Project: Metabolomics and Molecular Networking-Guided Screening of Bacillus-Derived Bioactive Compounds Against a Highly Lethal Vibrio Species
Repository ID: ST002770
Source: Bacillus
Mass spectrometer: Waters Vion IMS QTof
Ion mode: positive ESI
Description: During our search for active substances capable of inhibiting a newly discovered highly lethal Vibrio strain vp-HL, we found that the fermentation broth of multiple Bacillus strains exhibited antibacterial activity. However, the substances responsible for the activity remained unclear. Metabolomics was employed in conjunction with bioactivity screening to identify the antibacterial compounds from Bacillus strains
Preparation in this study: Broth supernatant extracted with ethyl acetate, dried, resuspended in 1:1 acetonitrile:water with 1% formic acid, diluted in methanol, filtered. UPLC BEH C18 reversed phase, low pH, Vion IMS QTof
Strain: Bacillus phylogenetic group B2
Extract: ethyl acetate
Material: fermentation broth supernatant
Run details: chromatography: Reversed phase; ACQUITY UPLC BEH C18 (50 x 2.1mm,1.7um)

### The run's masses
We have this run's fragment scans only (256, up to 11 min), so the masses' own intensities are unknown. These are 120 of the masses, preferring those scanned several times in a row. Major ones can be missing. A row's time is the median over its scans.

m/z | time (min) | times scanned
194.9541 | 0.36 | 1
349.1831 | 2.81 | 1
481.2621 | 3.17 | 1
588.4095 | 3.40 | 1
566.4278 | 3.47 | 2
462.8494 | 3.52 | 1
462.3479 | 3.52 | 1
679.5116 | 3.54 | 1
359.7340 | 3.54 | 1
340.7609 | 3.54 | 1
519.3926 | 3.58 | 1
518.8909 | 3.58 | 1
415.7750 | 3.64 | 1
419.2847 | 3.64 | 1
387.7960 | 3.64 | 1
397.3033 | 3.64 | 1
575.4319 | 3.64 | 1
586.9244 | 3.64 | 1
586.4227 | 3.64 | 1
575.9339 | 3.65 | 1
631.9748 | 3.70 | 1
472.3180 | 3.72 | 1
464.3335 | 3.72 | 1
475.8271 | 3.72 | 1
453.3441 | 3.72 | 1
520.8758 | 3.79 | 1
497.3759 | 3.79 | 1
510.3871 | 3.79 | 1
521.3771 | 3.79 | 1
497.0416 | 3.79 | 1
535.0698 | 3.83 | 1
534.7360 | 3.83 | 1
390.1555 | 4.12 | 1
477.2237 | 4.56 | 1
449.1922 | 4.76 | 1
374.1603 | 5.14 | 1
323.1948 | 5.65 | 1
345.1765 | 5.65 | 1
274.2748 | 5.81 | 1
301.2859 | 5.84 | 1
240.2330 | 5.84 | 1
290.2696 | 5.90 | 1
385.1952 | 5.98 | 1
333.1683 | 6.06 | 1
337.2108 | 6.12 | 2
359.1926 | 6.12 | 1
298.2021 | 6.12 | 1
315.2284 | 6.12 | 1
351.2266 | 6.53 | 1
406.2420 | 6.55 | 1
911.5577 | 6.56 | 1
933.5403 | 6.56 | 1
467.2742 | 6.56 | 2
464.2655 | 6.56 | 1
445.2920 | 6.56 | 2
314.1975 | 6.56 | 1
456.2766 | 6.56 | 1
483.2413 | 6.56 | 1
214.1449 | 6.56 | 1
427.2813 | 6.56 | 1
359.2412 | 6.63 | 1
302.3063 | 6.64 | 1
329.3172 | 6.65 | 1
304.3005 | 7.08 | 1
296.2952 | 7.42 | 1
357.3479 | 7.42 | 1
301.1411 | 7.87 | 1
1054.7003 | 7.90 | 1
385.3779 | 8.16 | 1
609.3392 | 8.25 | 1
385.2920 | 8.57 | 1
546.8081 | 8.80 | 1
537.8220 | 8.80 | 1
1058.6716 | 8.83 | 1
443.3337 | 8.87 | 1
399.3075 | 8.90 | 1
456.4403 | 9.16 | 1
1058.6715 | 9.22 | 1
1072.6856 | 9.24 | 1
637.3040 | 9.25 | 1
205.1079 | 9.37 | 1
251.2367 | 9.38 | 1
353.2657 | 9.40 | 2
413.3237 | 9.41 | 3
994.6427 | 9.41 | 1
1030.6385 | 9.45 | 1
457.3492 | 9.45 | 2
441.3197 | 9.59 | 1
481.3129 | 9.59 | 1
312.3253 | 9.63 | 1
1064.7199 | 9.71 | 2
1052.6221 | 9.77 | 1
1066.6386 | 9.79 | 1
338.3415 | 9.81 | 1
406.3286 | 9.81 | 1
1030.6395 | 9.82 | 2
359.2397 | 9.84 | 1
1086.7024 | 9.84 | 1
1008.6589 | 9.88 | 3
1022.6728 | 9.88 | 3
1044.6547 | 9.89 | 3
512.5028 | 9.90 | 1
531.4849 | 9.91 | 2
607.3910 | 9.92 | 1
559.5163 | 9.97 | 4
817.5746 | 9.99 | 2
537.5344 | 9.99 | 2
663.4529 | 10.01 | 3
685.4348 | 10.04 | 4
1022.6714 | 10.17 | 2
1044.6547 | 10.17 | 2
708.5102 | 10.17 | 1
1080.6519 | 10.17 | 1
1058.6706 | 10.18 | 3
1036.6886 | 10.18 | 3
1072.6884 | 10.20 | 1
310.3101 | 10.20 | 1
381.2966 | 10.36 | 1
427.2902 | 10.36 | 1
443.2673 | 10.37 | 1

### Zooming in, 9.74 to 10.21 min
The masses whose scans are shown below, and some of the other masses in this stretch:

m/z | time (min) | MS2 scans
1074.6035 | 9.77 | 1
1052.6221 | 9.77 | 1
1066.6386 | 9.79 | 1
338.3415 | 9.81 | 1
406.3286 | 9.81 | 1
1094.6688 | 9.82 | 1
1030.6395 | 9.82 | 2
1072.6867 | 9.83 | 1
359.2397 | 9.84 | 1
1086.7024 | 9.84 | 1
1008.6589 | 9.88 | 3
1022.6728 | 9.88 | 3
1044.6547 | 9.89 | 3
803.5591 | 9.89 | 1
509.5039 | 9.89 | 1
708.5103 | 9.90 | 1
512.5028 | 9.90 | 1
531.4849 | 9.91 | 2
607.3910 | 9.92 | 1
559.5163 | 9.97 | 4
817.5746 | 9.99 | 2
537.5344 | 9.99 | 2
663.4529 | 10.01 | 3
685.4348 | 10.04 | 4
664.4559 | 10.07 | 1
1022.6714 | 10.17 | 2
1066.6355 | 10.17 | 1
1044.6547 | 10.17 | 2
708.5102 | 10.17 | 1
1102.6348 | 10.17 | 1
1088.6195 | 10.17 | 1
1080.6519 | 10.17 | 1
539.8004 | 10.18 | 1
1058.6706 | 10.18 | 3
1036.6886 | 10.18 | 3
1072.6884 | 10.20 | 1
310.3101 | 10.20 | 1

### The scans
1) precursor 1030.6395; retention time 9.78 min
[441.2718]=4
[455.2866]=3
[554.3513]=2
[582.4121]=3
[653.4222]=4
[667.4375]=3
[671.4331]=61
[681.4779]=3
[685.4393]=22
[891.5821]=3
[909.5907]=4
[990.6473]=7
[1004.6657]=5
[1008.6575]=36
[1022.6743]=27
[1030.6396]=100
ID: [M+Na]+ of C51H89N7O13; a weak lead is CC(C)CCCCCCCCC1CC(=O)NC(CCC(=O)O)C(=O)NC(CC(C)C)C(=O)NC(CC(C)C)C(=O)NC(C(C)C)C(=O)NC(CC(=O)O)C(=O)NC(CC(C)C)C(=O)NC(C(C)C)C(=O)O1 or something close to it. Confidence 0.52. Likely class: Peptidomimetics. This ion alone may not settle the call.

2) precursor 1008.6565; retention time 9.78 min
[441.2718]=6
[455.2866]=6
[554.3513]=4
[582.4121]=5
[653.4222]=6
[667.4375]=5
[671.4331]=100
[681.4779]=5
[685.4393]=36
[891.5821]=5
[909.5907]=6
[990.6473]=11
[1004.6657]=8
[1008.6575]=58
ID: Elutes with scan 1, and together they fit one molecule, C51H89N7O13, as [M+Na]+ there and [M+H]+ here. That would make the ion C51H90N7O13+.
Peaks: 909.5907 C46H81N6O12+ (C5H9NO lost); 990.6473 C51H88N7O12+ (H2O lost); 1008.6575 precursor

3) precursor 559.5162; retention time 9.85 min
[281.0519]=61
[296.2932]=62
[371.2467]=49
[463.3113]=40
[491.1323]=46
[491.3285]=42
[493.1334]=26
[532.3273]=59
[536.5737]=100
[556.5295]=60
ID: Best ion formula, uncertain: C34H68N2NaO2+. This ion alone may not settle the call. Much of the strong signal is not assigned to this ion.

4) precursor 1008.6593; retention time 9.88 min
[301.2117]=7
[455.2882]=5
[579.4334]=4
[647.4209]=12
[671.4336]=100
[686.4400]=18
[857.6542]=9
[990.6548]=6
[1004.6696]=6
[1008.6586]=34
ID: Comes out with scan 1, and together they fit one molecule, C51H89N7O13, as [M+Na]+ there and [M+H]+ here. So this ion is probably C51H90N7O13+.
Candidates for C51H89N7O13 [M+H]+, with the chance of each: 0.21 Surfactin A, CC(C)CCCCCCCC1CC(=O)NC(CCC(=O)O)C(=O)NC(CC(C)C)C(=O)NC(CC(C)C)C(=O)NC(C(C)C)C(=O)NC(CC(=O)O)C(=O)NC(CC(C)C)C(=O)NC(CC(C)C)C(=O)O1; 0.07 CCC(C)CCCCCCC1CC(=O)NC(CCC(=O)O)C(=O)NC(CC(C)C)C(=O)NC(CC(C)C)C(=O)NC(C(C)C)C(=O)NC(CC(=O)O)C(=O)NC(CC(C)C)C(=O)NC(CC(C)C)C(=O)O1; 0.03 CC(C)CCCCCCCCC1CC(=O)NC(CCC(=O)O)C(=O)NC(CC(C)C)C(=O)NC(CC(C)C)C(=O)NC(C(C)C)C(=O)NC(CC(=O)O)C(=O)NC(CC(C)C)C(=O)NC(C(C)C)C(=O)O1; 0.69 not listed
Peaks: 301.2117 C15H29N2O4+; 1008.6586 precursor

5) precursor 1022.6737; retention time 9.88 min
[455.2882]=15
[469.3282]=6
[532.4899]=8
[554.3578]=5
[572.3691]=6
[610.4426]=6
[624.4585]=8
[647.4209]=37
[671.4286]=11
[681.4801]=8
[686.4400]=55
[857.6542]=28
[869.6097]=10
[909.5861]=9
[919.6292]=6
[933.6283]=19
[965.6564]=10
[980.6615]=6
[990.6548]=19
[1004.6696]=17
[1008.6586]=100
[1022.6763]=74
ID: [M+H]+ of C52H91N7O13; probably Surfactin B, CC(C)CCCCCCCCC1CC(=O)NC(CCC(=O)O)C(=O)NC(CC(C)C)C(=O)NC(CC(C)C)C(=O)NC(C(C)C)C(=O)NC(CC(=O)O)C(=O)NC(CC(C)C)C(=O)NC(CC(C)C)C(=O)O1 or a near isomer. Confidence 0.74. Likely class: Peptidomimetics.
Candidates for C52H91N7O13 [M+H]+, with the chance of each: 0.08 Surfactin B, CC(C)CCCCCCCCC1CC(=O)NC(CCC(=O)O)C(=O)NC(CC(C)C)C(=O)NC(CC(C)C)C(=O)NC(C(C)C)C(=O)NC(CC(=O)O)C(=O)NC(CC(C)C)C(=O)NC(CC(C)C)C(=O)O1; 0.03 Surfactin, CCCCCCCCCCCC1CC(=O)NC(CCC(=O)O)C(=O)NC(CC(C)C)C(=O)NC(CC(C)C)C(=O)NC(C(C)C)C(=O)NC(CC(=O)O)C(=O)NC(CC(C)C)C(=O)NC(CC(C)C)C(=O)O1; 0.89 not listed
Peaks: 572.3691 C32H50N3O6+; 909.5861 C46H81N6O12+; 933.6283 C49H85N6O11+ (C3H7NO2 lost); 965.6564 C50H89N6O12+ (C2H3NO lost); 980.6615 C50H90N7O12+ (C2H2O lost); 1004.6696 C52H90N7O12+ (H2O lost); 1008.6586 C51H90N7O13+ (CH2 lost); 1022.6763 precursor

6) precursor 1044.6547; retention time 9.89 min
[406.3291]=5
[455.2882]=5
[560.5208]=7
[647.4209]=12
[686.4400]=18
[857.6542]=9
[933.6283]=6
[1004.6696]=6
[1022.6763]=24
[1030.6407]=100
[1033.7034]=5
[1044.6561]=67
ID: Comes out with scan 5, and the two masses fit one molecule, C52H91N7O13, as [M+H]+ there and [M+Na]+ here. That would make the ion C52H91N7NaO13+.
Peaks: 1004.6696 C52H90N7O12+ (HNaO lost); 1030.6407 C51H89N7NaO13+ (CH2 lost); 1044.6561 precursor

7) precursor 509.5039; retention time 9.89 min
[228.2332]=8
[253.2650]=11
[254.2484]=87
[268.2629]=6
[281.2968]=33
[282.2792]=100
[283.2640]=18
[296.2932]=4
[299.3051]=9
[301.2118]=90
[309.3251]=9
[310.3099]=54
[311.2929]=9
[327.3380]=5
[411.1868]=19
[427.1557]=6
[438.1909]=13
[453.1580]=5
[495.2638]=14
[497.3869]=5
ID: Best ion formula, uncertain: C32H65N2O2+. Confidence 0.57.
Peaks: 228.2332 C14H30NO+; 253.2650 C16H33N2+; 254.2484 C16H32NO+; 268.2629 C17H34NO+; 282.2792 C18H36NO+; 283.2640 C18H35O2+; 296.2932 C19H38NO+; 299.3051 C18H39N2O+; 309.3251 C20H41N2+; 310.3099 C20H40NO+; 311.2929 C20H39O2+; 327.3380 C20H43N2O+

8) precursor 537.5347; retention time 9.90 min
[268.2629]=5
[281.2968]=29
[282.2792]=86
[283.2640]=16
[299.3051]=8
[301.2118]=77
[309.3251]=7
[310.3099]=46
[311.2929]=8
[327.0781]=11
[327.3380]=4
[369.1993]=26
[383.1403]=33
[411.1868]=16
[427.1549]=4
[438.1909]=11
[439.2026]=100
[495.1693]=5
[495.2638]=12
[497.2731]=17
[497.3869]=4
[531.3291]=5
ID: Best ion formula, uncertain: C34H69N2O2+. A better scan would help confirm this. Much of the strong signal is not assigned to this ion.

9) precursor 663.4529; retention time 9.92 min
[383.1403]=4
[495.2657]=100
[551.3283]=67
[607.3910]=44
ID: Likely Tris(2,4-di-tert-butylphenyl)phosphate, CC(C)(C)c1ccc(OP(=O)(Oc2ccc(C(C)(C)C)cc2C(C)(C)C)Oc2ccc(C(C)(C)C)cc2C(C)(C)C)c(C(C)(C)C)c1 (C42H63O4P, [M+H]+). Confidence 0.79. Likely class: Organic phosphoric acids and derivatives.
Candidates for C42H63O4P [M+H]+, with the chance of each: 0.79 Tris(2,4-di-tert-butylphenyl)phosphate, CC(C)(C)c1ccc(OP(=O)(Oc2ccc(C(C)(C)C)cc2C(C)(C)C)Oc2ccc(C(C)(C)C)cc2C(C)(C)C)c(C(C)(C)C)c1; 0.04 tris(3,5-ditert-butylphenyl) phosphate, CC(C)(C)c1cc(OP(=O)(Oc2cc(C(C)(C)C)cc(C(C)(C)C)c2)Oc2cc(C(C)(C)C)cc(C(C)(C)C)c2)cc(C(C)(C)C)c1; 0.17 not listed
Peaks: 383.1403 C22H24O4P+; 495.2657 C30H40O4P+; 551.3283 C34H48O4P+; 607.3910 C38H56O4P+ (C4H8 lost)

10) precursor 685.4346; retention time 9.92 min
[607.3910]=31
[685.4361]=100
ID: Appears at about the same time as scan 9, and the two masses fit one molecule, C42H63O4P, as [M+H]+ there and [M+Na]+ here. [M+Na]+ of C42H63O4P; a weak lead is Tris(2,4-di-tert-butylphenyl)phosphate, CC(C)(C)c1ccc(OP(=O)(Oc2ccc(C(C)(C)C)cc2C(C)(C)C)Oc2ccc(C(C)(C)C)cc2C(C)(C)C)c(C(C)(C)C)c1 or something close to it. A better scan would help confirm this. Confidence 0.67.
Candidates for C42H63O4P [M+Na]+, with the chance of each: 0.23 Tris(2,4-di-tert-butylphenyl)phosphate, CC(C)(C)c1ccc(OP(=O)(Oc2ccc(C(C)(C)C)cc2C(C)(C)C)Oc2ccc(C(C)(C)C)cc2C(C)(C)C)c(C(C)(C)C)c1; 0.77 not listed

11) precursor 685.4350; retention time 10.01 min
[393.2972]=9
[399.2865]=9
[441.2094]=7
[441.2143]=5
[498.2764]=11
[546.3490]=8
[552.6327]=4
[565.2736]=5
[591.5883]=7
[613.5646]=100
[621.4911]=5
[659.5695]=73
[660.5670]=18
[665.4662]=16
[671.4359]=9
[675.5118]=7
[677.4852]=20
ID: Elutes with scan 9, and the two masses fit one molecule, C42H63O4P, as [M+H]+ there and [M+Na]+ here. So this ion is probably C42H63NaO4P+.

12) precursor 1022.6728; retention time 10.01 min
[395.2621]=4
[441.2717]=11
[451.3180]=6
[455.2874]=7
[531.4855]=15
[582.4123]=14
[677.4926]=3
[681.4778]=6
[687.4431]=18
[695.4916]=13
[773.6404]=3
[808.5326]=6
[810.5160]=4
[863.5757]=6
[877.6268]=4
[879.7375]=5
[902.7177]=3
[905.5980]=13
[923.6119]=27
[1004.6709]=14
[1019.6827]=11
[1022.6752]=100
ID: [M+H]+ of C52H91N7O13; a weak lead is Surfactin, CCCCCCCCCCCC1CC(=O)NC(CCC(=O)O)C(=O)NC(CC(C)C)C(=O)NC(CC(C)C)C(=O)NC(C(C)C)C(=O)NC(CC(=O)O)C(=O)NC(CC(C)C)C(=O)NC(CC(C)C)C(=O)O1 or something close to it. Confidence 0.57. Likely class: Peptidomimetics.
Peaks: 808.5326 C43H74N3O11+; 810.5160 C36H72N7O13+; 1022.6752 precursor

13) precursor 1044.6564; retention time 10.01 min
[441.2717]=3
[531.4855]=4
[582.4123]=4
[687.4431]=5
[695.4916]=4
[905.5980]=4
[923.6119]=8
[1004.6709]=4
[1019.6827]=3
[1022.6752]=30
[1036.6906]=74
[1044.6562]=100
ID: Appears at about the same time as scan 5, and together they fit one molecule, C52H91N7O13, as [M+H]+ there and [M+Na]+ here. The ion is then C52H91N7NaO13+.

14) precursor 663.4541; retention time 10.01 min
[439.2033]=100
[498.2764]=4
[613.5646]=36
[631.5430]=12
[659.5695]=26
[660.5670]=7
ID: Likely formula C42H63O4P ([M+H]+, ion C42H64O4P+). A better scan would help confirm this. Confidence 0.75.
Candidates for C42H63O4P [M+H]+, with the chance of each: 0.14 Tris(2,4-di-tert-butylphenyl)phosphate, CC(C)(C)c1ccc(OP(=O)(Oc2ccc(C(C)(C)C)cc2C(C)(C)C)Oc2ccc(C(C)(C)C)cc2C(C)(C)C)c(C(C)(C)C)c1; 0.86 not listed
Peaks: 439.2033 C26H32O4P+

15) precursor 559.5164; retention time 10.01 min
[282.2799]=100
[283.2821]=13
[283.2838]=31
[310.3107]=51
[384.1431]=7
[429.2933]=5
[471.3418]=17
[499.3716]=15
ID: Best ion formula, uncertain: C34H68N2NaO2+. This ion alone may not settle the call. Confidence 0.75.
Peaks: 282.2799 C18H36NO+; 310.3107 C20H40NO+

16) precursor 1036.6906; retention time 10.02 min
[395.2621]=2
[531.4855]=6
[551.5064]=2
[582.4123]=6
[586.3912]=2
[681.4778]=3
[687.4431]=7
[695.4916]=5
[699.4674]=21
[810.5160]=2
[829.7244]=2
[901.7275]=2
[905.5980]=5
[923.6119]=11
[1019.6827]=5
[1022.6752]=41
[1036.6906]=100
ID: Likely formula C53H93N7O13 ([M+H]+, ion C53H94N7O13+). Confidence 0.74. Likely class: Peptidomimetics.
Peaks: 810.5160 C36H72N7O13+; 923.6119 C52H83N4O10+; 1019.6827 C53H93N7O12+•; 1022.6752 C52H92N7O13+ (CH2 lost); 1036.6906 precursor

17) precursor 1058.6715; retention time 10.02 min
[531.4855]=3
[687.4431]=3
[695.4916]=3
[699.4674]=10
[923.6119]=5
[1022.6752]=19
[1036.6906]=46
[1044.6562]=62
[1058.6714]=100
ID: Appears at about the same time as scan 16, and together they fit one molecule, C53H93N7O13, as [M+H]+ there and [M+Na]+ here. That would make the ion C53H93N7NaO13+.
Candidates for C53H93N7O13 [M+Na]+, with the chance of each: 0.09 Surfactin C, CC(C)CCCCCCCCCC1CC(O)=NC(CCC(=O)O)C(O)=NC(CC(C)C)C(O)=NC(CC(C)C)C(O)=NC(C(C)C)C(O)=NC(CC(=O)O)C(O)=NC(CC(C)C)C(O)=NC(CC(C)C)C(=O)O1; 0.04 CC(C)CCCCCCCCCCC1OC(=O)C(CC(C)C)NC(=O)C(CC(C)C)NC(=O)C(CC(=O)O)NC(=O)C(C(C)C)NC(=O)C(CC(C)C)NC(=O)C(CC(C)C)NC(=O)C(CCC(=O)O)NC1=O; 0.04 CCC(C)CCCCCCC1CC(=O)NC(CCC(=O)OC)C(=O)NC(CC(C)C)C(=O)NC(CC(C)C)C(=O)NC(C(C)C)C(=O)NC(CC(=O)OC)C(=O)NC(CC(C)C)C(=O)NC(CC(C)C)C(=O)O1; 0.03 CCC(C)CCCCCCCCC1CC(O)=NC(CCC(=O)O)C(O)=NC(CC(C)C)C(O)=NC(CC(C)C)C(O)=NC(C(C)C)C(O)=NC(CC(=O)O)C(O)=NC(CC(C)C)C(O)=NC(CC(C)C)C(=O)O1; 0.80 not listed
Peaks: 1044.6562 C52H91N7NaO13+ (CH2 lost); 1058.6714 precursor

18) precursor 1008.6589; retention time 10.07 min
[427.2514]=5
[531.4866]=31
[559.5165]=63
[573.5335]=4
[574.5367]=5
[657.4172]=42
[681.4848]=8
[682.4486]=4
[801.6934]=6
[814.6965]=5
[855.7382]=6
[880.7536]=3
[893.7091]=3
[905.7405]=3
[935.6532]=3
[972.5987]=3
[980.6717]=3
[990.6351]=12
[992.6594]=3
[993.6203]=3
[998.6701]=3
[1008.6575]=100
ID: This mass peaks at the same time as that of scan 1, and the two masses fit one molecule, C51H89N7O13, as [M+Na]+ there and [M+H]+ here. So this ion is probably C51H90N7O13+.
Peaks: 681.4848 C41H65N2O6+; 1008.6575 precursor

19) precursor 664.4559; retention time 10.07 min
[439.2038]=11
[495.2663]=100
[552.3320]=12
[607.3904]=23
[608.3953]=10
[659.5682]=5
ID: [M+H]+ of C42H63O4P; a weak lead is Tris(2,4-di-tert-butylphenyl)phosphate, CC(C)(C)c1ccc(OP(=O)(Oc2ccc(C(C)(C)C)cc2C(C)(C)C)Oc2ccc(C(C)(C)C)cc2C(C)(C)C)c(C(C)(C)C)c1 or something close to it. What was isolated is the M+1 isotope of that ion. Confidence 0.66.

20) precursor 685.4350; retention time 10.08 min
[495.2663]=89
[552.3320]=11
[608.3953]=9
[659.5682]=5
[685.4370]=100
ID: Elutes with scan 9, and together they fit one molecule, C42H63O4P, as [M+H]+ there and [M+Na]+ here. [M+Na]+ of C42H63O4P; a weak lead is Tris(2,4-di-tert-butylphenyl)phosphate, CC(C)(C)c1ccc(OP(=O)(Oc2ccc(C(C)(C)C)cc2C(C)(C)C)Oc2ccc(C(C)(C)C)cc2C(C)(C)C)c(C(C)(C)C)c1 or something close to it. Confidence 0.70.
Candidates for C42H63O4P [M+Na]+, with the chance of each: 0.27 Tris(2,4-di-tert-butylphenyl)phosphate, CC(C)(C)c1ccc(OP(=O)(Oc2ccc(C(C)(C)C)cc2C(C)(C)C)Oc2ccc(C(C)(C)C)cc2C(C)(C)C)c(C(C)(C)C)c1; 0.73 not listed
Peaks: 552.3320 C32H50NaO4P+•; 608.3953 C36H58NaO4P+•; 685.4370 precursor

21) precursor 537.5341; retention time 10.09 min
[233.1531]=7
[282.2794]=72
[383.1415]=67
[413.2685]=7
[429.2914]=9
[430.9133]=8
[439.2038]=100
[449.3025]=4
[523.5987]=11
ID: Best ion formula, uncertain: C34H69N2O2+. A better scan would help confirm this. Much of the strong signal is not assigned to this ion.

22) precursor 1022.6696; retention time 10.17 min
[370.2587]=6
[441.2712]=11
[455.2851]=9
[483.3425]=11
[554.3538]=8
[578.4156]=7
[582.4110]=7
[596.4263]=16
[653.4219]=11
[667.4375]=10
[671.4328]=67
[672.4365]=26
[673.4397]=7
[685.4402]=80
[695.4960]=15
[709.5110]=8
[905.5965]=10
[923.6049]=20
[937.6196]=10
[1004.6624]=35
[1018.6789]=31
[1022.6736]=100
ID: [M+H]+ of C52H91N7O13; probably Surfactin B, CC(C)CCCCCCCCC1CC(=O)NC(CCC(=O)O)C(=O)NC(CC(C)C)C(=O)NC(CC(C)C)C(=O)NC(C(C)C)C(=O)NC(CC(=O)O)C(=O)NC(CC(C)C)C(=O)NC(CC(C)C)C(=O)O1 or a near isomer. Confidence 0.87. Likely class: Peptidomimetics.
Peaks: 923.6049 C47H83N6O12+ (C5H9NO lost); 937.6196 C48H85N6O12+ (C4H7NO lost); 1004.6624 C52H90N7O12+ (H2O lost); 1022.6736 precursor

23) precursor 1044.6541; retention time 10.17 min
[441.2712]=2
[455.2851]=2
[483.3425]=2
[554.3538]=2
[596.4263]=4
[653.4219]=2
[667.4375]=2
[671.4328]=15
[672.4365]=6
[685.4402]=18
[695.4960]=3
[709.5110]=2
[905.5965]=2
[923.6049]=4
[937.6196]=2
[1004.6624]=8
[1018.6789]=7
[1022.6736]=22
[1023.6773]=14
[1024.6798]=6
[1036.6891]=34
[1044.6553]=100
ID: Elutes with scan 22, and together they fit one molecule, C52H91N7O13, as [M+H]+ there and [M+Na]+ here. So this ion is probably C52H91N7NaO13+.

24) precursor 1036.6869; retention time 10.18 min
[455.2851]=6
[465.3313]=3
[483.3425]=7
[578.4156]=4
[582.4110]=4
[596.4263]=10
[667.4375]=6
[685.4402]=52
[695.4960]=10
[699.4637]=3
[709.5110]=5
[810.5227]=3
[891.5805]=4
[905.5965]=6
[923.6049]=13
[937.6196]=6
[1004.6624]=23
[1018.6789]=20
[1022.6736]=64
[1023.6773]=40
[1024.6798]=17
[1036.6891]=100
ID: [M+H]+ of C53H93N7O13; a weak lead is COC(=O)CCC1NC(=O)CC(CCCCCCCCC(C)C)OC(=O)C(C(C)C)NC(=O)C(CC(C)C)NC(=O)C(CC(=O)OC)NC(=O)C(C(C)C)NC(=O)C(CC(C)C)NC(=O)C(CC(C)C)NC1=O or something close to it. Confidence 0.51. Likely class: Peptidomimetics.
Peaks: 923.6049 C47H83N6O12+; 937.6196 C48H85N6O12+ (C5H9NO lost); 1004.6624 C52H90N7O12+ (CH4O lost); 1018.6789 C53H92N7O12+ (H2O lost); 1022.6736 C52H92N7O13+ (CH2 lost); 1023.6773 C52H93N7O13+•; 1036.6891 precursor

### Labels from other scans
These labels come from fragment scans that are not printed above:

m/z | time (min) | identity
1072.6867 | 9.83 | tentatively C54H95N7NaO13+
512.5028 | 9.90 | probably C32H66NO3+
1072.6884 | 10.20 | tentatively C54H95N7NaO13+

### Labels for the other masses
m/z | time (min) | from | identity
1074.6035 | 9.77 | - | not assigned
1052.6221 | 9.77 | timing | probably [M+2Na-H]+ of the molecule that gives 1030.6395 (C51H89N7O13)
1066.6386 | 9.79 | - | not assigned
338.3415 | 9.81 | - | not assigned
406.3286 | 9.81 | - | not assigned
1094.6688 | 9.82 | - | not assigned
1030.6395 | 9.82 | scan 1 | tentatively CC(C)CCCCCCCCC1CC(=O)NC(CCC(=O)O)C(=O)NC(CC(C)C)C(=O)NC(CC(C)C)C(=O)NC(C(C)C)C(=O)NC(CC(=O)O)C(=O)NC(CC(C)C)C(=O)NC(C(C)C)C(=O)O1 or an isomer, C51H89N7O13 [M+Na]+
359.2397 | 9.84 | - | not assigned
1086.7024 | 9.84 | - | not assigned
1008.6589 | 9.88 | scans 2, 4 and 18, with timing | probably [M+H]+ of the molecule that gives 1030.6395 (C51H89N7O13)
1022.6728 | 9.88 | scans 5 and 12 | likely Surfactin B or an isomer, C52H91N7O13 [M+H]+
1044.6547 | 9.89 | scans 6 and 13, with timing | probably [M+Na]+ of the molecule that gives 1022.6728 (likely Surfactin B or an isomer)
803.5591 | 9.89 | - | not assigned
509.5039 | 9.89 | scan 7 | tentatively C32H65N2O2+
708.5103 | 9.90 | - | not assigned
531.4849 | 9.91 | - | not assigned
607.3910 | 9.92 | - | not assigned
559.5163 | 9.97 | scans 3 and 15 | tentatively C34H68N2NaO2+ (the spectrum may be mixed)
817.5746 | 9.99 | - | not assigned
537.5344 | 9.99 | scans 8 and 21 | tentatively C34H69N2O2+ (the spectrum may be mixed)
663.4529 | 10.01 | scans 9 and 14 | likely Tris(2,4-di-tert-butylphenyl)phosphate, C42H63O4P [M+H]+, usually a lab contaminant
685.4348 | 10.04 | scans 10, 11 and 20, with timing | probably [M+Na]+ of the molecule that gives 663.4529 (likely Tris(2,4-di-tert-butylphenyl)phosphate), usually a lab contaminant
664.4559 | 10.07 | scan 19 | perhaps an isotope peak of C42H64O4P+
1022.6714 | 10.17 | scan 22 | likely Surfactin B or an isomer, C52H91N7O13 [M+H]+
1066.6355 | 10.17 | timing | probably [M+2Na-H]+ of the molecule that gives 1022.6714 (likely Surfactin B or an isomer)
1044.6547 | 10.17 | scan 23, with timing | probably [M+Na]+ of the molecule that gives 1022.6714 (likely Surfactin B or an isomer)
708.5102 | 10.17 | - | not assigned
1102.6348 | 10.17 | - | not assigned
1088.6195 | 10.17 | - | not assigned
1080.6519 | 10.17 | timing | probably [M+2Na-H]+ of the molecule that gives 1036.6886 (C53H93N7O13)
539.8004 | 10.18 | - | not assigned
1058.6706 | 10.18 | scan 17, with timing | probably [M+Na]+ of the molecule that gives 1036.6886 (C53H93N7O13)
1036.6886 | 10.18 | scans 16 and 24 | tentatively COC(=O)CCC1NC(=O)CC(CCCCCCCCC(C)C)OC(=O)C(C(C)C)NC(=O)C(CC(C)C)NC(=O)C(CC(=O)OC)NC(=O)C(C(C)C)NC(=O)C(CC(C)C)NC(=O)C(CC(C)C)NC1=O or an isomer, C53H93N7O13 [M+H]+
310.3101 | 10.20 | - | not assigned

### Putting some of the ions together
- At 9.82 min, 3 masses probably come from one molecule, tentatively CC(C)CCCCCCCCC1CC(=O)NC(CCC(=O)O)C(=O)NC(CC(C)C)C(=O)NC(CC(C)C)C(=O)NC(C(C)C)C(=O)NC(CC(=O)O)C(=O)NC(CC(C)C)C(=O)NC(C(C)C)C(=O)O1 or an isomer (C51H89N7O13): 1030.6395 [M+Na]+, 1008.6589 [M+H]+ and 1052.6221 [M+2Na-H]+.
- At 9.88 min, 2 masses probably come from one molecule, likely Surfactin B or an isomer (C52H91N7O13): 1022.6728 [M+H]+ and 1044.6547 [M+Na]+.
- At 10.01 min, 2 masses probably come from one molecule, likely Tris(2,4-di-tert-butylphenyl)phosphate (C42H63O4P), usually a lab contaminant: 663.4529 [M+H]+ and 685.4348 [M+Na]+.
- At 10.17 min, 3 masses probably come from one molecule, likely Surfactin B or an isomer (C52H91N7O13): 1022.6714 [M+H]+, 1044.6547 [M+Na]+ and 1066.6355 [M+2Na-H]+.
- At 10.18 min, 3 masses probably come from one molecule, tentatively COC(=O)CCC1NC(=O)CC(CCCCCCCCC(C)C)OC(=O)C(C(C)C)NC(=O)C(CC(C)C)NC(=O)C(CC(=O)OC)NC(=O)C(C(C)C)NC(=O)C(CC(C)C)NC(=O)C(CC(C)C)NC1=O or an isomer (C53H93N7O13): 1036.6886 [M+H]+, 1058.6706 [M+Na]+ and 1080.6519 [M+2Na-H]+.